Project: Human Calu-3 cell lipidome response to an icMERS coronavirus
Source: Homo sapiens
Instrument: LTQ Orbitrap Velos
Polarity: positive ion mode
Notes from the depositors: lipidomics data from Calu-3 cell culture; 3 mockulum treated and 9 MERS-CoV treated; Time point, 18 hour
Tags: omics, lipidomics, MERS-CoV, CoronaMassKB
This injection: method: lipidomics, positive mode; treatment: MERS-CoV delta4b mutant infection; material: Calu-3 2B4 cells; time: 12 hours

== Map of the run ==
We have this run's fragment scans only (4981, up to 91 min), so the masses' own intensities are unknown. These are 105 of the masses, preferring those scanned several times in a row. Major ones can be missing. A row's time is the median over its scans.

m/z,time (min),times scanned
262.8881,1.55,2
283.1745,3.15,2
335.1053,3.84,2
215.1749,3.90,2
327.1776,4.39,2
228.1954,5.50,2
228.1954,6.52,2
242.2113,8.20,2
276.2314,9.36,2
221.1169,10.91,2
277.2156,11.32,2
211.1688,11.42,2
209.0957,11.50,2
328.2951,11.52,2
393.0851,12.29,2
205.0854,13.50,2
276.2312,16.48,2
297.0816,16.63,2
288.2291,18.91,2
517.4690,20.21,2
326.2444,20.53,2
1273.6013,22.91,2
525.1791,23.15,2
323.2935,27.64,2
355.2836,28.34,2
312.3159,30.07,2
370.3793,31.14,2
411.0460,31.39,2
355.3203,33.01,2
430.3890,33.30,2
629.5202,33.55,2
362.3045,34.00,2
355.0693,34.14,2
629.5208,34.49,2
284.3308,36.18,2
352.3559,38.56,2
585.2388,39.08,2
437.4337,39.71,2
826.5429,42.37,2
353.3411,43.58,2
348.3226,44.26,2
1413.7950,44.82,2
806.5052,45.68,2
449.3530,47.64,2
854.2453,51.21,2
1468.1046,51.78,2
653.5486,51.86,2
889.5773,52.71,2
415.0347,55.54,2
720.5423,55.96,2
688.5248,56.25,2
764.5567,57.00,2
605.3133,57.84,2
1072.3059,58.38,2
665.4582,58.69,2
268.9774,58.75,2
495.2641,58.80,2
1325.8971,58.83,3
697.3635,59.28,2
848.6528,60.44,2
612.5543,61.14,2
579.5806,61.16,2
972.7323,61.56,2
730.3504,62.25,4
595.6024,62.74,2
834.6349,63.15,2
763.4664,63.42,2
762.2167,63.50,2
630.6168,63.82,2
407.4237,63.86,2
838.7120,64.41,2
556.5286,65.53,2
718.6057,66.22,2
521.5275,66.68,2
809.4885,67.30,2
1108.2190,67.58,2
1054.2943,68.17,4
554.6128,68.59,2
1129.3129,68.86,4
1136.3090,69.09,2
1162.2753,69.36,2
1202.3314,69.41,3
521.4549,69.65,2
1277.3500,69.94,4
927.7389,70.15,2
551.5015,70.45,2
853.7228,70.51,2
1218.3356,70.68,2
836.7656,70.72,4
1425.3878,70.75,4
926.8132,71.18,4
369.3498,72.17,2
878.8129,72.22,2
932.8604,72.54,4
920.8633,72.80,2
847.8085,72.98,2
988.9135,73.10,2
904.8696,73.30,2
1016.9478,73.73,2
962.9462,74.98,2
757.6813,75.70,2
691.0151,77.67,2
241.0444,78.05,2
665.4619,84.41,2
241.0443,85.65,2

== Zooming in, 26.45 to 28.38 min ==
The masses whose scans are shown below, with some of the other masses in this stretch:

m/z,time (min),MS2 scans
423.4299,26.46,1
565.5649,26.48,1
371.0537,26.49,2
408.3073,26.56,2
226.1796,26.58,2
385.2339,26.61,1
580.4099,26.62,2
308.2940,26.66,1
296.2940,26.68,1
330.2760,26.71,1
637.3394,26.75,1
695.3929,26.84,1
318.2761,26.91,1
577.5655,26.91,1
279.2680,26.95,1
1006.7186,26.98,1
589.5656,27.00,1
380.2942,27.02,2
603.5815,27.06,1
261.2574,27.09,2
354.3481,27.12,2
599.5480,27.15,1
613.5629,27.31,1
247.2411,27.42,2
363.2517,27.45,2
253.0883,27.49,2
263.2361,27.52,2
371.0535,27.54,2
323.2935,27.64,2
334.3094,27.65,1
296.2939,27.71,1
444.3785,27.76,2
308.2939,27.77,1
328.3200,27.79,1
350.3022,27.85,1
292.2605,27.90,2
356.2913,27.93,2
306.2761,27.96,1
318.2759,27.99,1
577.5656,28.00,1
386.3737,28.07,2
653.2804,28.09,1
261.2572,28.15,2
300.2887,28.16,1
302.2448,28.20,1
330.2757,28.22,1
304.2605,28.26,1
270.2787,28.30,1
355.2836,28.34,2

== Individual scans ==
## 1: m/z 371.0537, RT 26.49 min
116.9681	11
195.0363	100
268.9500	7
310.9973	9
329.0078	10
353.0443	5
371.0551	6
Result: Likely metal adduct ion. Estimated probability 0.78.

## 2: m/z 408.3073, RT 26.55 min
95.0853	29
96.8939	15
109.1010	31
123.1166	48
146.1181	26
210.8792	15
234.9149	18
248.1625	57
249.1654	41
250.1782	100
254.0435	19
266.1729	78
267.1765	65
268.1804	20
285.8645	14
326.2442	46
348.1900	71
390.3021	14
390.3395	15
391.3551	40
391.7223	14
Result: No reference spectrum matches. Formula: undetermined. Small ions: 146.1181 C7H16NO2+, 123.1166 C9H15+, 109.1010 C8H13+, 95.0853 C7H11+.

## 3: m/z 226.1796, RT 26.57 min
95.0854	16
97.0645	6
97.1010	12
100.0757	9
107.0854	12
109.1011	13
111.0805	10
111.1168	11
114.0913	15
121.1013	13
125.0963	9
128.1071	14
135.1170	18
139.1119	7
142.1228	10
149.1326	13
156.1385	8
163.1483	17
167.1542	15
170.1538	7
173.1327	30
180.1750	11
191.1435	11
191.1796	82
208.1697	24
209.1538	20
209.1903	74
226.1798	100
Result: Composition C13H24NO2+; not identified further. This scan alone may not settle the call. Estimated probability 0.97.
Peak assignments: m/z 226.1798 precursor; m/z 209.1538 C13H21O2+ (loss of NH3); m/z 208.1697 C13H22NO+ (loss of H2O); m/z 191.1435 C13H19O+ (loss of H2O + NH3); m/z 180.1750 C12H22N+ (loss of CH2O2); m/z 173.1327 C13H17+ (loss of 2 H2O + NH3); m/z 170.1538 C10H20NO+ (loss of C3H4O); m/z 163.1483 C12H19+ (loss of CH5NO2); m/z 156.1385 C9H18NO+ (loss of C4H6O); m/z 149.1326 C11H17+ (loss of C2H7NO2); m/z 142.1228 C8H16NO+ (loss of C5H8O); m/z 139.1119 C9H15O+ (loss of C4H9NO); m/z 135.1170 C10H15+ (loss of C3H9NO2); m/z 128.1071 C7H14NO+ (loss of C6H10O); m/z 125.0963 C8H13O+; m/z 121.1013 C9H13+; m/z 114.0913 C6H12NO+; m/z 111.1168 C8H15+; m/z 111.0805 C7H11O+; m/z 109.1011 C8H13+; m/z 107.0854 C8H11+; m/z 100.0757 C5H10NO+; m/z 97.1010 C7H13+; m/z 97.0645 C6H9O+; m/z 95.0854 C7H11+

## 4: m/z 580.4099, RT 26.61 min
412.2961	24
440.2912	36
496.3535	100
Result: Tentative composition C35H54N3O4+. Estimated probability 0.64.
Peak assignments: m/z 496.3535 C30H46N3O3+ (loss of C5H8O); m/z 440.2912 C26H38N3O3+; m/z 412.2961 C25H38N3O2+

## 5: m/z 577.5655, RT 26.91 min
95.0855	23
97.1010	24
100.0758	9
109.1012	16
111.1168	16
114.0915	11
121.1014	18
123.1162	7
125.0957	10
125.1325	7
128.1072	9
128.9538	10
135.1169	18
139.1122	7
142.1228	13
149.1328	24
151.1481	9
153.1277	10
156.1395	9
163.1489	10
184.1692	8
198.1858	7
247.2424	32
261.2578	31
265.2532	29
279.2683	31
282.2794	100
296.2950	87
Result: Tentative composition C37H73N2O2+. Estimated probability 0.54.
Peak assignments: m/z 296.2950 C19H38NO+; m/z 282.2794 C18H36NO+; m/z 279.2683 C19H35O+; m/z 265.2532 C18H33O+; m/z 261.2578 C19H33+; m/z 247.2424 C18H31+; m/z 198.1858 C12H24NO+; m/z 184.1692 C11H22NO+; m/z 163.1489 C12H19+; m/z 153.1277 C10H17O+; m/z 151.1481 C11H19+; m/z 149.1328 C11H17+; m/z 142.1228 C8H16NO+; m/z 139.1122 C9H15O+; m/z 135.1169 C10H15+; m/z 128.1072 C7H14NO+; m/z 125.1325 C9H17+; m/z 125.0957 C8H13O+; m/z 123.1162 C9H15+; m/z 121.1014 C9H13+; m/z 114.0915 C6H12NO+; m/z 111.1168 C8H15+; m/z 109.1012 C8H13+; m/z 100.0758 C5H10NO+; m/z 97.1010 C7H13+; m/z 95.0855 C7H11+

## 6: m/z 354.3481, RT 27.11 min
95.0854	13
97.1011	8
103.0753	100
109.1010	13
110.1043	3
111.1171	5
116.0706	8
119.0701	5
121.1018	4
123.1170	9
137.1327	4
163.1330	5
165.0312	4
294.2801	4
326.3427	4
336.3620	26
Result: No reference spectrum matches. Formula: undetermined. Small ions: 123.1170 C9H15+, 119.0701 C5H11O3+, 116.0706 C5H10NO2+, 109.1010 C8H13+, 103.0753 C5H11O2+, 97.1011 C7H13+, 95.0854 C7H11+.

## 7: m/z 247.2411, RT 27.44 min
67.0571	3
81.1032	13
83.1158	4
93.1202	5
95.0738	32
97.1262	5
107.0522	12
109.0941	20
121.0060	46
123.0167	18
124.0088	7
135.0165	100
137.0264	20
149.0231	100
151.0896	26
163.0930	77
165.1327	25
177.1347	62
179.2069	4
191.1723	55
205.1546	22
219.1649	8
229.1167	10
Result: Composition C18H31+; not identified further. This scan alone may not settle the call. Much of the strong signal is not assigned to this ion.

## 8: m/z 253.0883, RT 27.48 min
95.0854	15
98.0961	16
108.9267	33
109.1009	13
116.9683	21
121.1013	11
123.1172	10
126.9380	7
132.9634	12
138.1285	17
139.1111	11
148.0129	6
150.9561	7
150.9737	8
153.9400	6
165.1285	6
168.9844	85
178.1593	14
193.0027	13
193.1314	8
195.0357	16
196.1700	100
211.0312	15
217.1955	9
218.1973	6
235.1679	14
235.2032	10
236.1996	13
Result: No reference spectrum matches. Formula: undetermined. Small ions: 123.1172 C9H15+, 121.1013 C9H13+, 109.1009 C8H13+, 95.0854 C7H11+.

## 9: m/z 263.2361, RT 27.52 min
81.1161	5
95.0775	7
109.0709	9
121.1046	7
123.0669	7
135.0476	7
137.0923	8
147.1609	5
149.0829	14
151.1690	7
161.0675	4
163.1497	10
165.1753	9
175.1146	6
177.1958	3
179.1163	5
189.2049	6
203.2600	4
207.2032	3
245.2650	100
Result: Composition C18H31O+; not identified further. This scan alone may not settle the call. Much of the strong signal is not assigned to this ion.

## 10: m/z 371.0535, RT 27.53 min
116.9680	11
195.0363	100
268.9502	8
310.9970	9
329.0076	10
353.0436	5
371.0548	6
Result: Likely metal adduct ion. Estimated probability 0.78.

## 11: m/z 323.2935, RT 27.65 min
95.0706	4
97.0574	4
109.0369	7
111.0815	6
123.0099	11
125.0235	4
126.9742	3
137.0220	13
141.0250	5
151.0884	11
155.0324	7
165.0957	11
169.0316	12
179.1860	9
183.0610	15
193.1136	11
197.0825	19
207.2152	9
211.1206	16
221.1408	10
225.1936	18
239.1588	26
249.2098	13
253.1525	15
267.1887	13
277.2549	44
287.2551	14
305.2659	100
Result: Composition C21H39O2+; not identified further. This scan alone may not settle the call. Much of the strong signal is not assigned to this ion.

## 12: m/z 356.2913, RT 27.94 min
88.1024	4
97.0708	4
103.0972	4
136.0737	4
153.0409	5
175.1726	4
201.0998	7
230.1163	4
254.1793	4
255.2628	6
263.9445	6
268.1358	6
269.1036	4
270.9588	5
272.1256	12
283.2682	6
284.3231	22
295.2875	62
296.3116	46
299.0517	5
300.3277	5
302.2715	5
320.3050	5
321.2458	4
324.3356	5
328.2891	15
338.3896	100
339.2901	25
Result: Tentative composition C22H39NNaO+. Another ion of the same compound would help confirm this. Much of the strong signal is not assigned to this ion.

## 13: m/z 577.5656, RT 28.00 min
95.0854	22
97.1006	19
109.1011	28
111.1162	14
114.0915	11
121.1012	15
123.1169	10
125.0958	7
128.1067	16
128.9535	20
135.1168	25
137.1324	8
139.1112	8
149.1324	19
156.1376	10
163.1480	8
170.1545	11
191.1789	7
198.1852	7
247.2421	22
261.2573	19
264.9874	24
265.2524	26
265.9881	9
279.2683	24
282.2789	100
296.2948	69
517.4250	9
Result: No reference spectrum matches. Tentative formulas, best first: C37H73N2O2+ 0.44. Small ions: 170.1545 C10H20NO+, 163.1480 C12H19+, 149.1324 C11H17+, 137.1324 C10H17+, 135.1168 C10H15+, 123.1169 C9H15+, 121.1012 C9H13+, 114.0915 C6H12NO+, 109.1011 C8H13+, 97.1006 C7H13+, 95.0854 C7H11+.

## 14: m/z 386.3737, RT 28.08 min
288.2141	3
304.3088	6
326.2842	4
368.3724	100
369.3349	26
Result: Tentative composition C22H48N3O2+. This scan alone may not settle the call. Much of the strong signal is not assigned to this ion.

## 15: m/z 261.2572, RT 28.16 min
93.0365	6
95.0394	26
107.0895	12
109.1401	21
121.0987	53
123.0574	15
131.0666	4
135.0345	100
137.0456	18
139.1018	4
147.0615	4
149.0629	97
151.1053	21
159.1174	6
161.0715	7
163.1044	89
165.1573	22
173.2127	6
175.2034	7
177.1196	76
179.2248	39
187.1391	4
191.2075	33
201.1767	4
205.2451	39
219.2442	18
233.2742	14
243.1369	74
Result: Composition C19H33+; not identified further. This scan alone may not settle the call. Much of the strong signal is not assigned to this ion.

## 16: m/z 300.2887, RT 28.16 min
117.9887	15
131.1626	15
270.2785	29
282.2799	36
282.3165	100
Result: Ion C18H38NO2+, likely [M+H]+ of C18H37NO2; structure open.

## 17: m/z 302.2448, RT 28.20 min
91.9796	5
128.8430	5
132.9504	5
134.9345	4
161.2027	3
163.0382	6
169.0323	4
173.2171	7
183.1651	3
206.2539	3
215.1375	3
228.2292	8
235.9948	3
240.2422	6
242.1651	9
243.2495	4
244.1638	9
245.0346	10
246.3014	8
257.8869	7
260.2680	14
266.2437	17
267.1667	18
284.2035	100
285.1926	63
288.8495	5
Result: Composition C18H33NNaO+; not identified further. Another ion of the same compound would help confirm this. Much of the strong signal is not assigned to this ion.

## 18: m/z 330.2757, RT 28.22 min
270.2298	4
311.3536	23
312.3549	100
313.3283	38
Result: Composition C20H37NNaO+; not identified further. Another ion of the same compound would help confirm this. Much of the strong signal is not assigned to this ion.

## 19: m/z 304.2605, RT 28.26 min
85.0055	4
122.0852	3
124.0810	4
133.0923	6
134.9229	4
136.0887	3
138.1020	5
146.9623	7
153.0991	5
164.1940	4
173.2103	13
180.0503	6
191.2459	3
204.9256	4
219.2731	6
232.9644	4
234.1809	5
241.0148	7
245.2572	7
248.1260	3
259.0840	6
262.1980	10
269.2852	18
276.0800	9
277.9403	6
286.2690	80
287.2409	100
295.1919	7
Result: Composition C18H35NNaO+; not identified further. Another ion of the same compound would help confirm this. Much of the strong signal is not assigned to this ion.

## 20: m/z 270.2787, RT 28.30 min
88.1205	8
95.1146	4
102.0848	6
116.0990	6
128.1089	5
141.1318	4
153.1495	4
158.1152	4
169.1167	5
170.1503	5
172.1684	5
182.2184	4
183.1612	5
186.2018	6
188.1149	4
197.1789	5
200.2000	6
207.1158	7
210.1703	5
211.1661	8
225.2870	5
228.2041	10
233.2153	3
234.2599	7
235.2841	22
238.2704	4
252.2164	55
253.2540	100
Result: Tentative composition C17H36NO+.

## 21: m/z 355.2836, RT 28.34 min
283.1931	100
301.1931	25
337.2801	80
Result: Composition C21H39O4+; not identified further. This scan alone may not settle the call.

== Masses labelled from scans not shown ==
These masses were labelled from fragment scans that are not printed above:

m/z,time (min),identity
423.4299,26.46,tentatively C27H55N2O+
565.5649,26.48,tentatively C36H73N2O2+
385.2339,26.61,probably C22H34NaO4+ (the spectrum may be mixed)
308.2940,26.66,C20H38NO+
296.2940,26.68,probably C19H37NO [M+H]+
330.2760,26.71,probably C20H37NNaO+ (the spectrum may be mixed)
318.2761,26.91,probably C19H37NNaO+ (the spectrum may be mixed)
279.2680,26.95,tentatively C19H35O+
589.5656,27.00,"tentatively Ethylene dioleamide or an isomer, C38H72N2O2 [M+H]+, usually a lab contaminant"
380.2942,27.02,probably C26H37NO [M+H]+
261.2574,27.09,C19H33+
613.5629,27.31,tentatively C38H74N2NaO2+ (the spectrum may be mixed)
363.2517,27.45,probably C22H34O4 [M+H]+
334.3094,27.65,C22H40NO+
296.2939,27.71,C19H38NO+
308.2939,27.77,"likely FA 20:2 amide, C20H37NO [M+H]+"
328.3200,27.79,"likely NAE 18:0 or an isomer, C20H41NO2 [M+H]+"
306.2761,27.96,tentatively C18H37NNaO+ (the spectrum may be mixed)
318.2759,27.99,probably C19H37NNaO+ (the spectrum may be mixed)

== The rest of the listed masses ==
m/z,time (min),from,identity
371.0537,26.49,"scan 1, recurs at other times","probably a metal adduct ion (perhaps background, or a peak's tail)"
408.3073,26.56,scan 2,not assigned
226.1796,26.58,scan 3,probably C13H24NO2+
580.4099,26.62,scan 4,tentatively C35H54N3O4+
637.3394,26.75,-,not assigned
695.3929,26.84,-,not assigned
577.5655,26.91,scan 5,tentatively C37H73N2O2+
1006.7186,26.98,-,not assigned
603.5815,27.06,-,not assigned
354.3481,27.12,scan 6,not assigned
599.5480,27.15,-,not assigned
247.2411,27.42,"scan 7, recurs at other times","probably C18H31+ (the spectrum may be mixed) (perhaps background, or a peak's tail)"
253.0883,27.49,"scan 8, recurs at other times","not assigned (perhaps background, or a peak's tail)"
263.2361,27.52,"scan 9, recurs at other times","probably C18H31O+ (the spectrum may be mixed) (perhaps background, or a peak's tail)"
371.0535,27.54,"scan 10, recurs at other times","probably a metal adduct ion (perhaps background, or a peak's tail)"
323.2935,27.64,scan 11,probably C21H39O2+ (the spectrum may be mixed)
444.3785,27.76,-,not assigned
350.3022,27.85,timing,probably [M+Na]+ of the molecule that gives 328.3200 (likely NAE 18:0 or an isomer)
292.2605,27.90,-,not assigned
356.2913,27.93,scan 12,tentatively C22H39NNaO+ (the spectrum may be mixed)
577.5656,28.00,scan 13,not assigned
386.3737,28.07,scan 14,tentatively C22H48N3O2+ (the spectrum may be mixed)
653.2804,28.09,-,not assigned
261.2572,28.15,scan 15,probably C19H33+ (the spectrum may be mixed)
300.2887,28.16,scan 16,probably C18H37NO2 [M+H]+
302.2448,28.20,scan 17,probably C18H33NNaO+ (the spectrum may be mixed)
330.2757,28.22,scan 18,probably C20H37NNaO+ (the spectrum may be mixed)
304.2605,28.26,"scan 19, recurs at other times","probably C18H35NNaO+ (the spectrum may be mixed) (perhaps background, or a peak's tail)"
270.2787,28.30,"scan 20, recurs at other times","tentatively C17H36NO+ (perhaps background, or a peak's tail)"
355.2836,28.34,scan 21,probably C21H39O4+

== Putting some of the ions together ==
- At 27.79 min, 2 masses probably come from one molecule, likely NAE 18:0 or an isomer (C20H41NO2): 328.3200 [M+H]+ and 350.3022 [M+Na]+.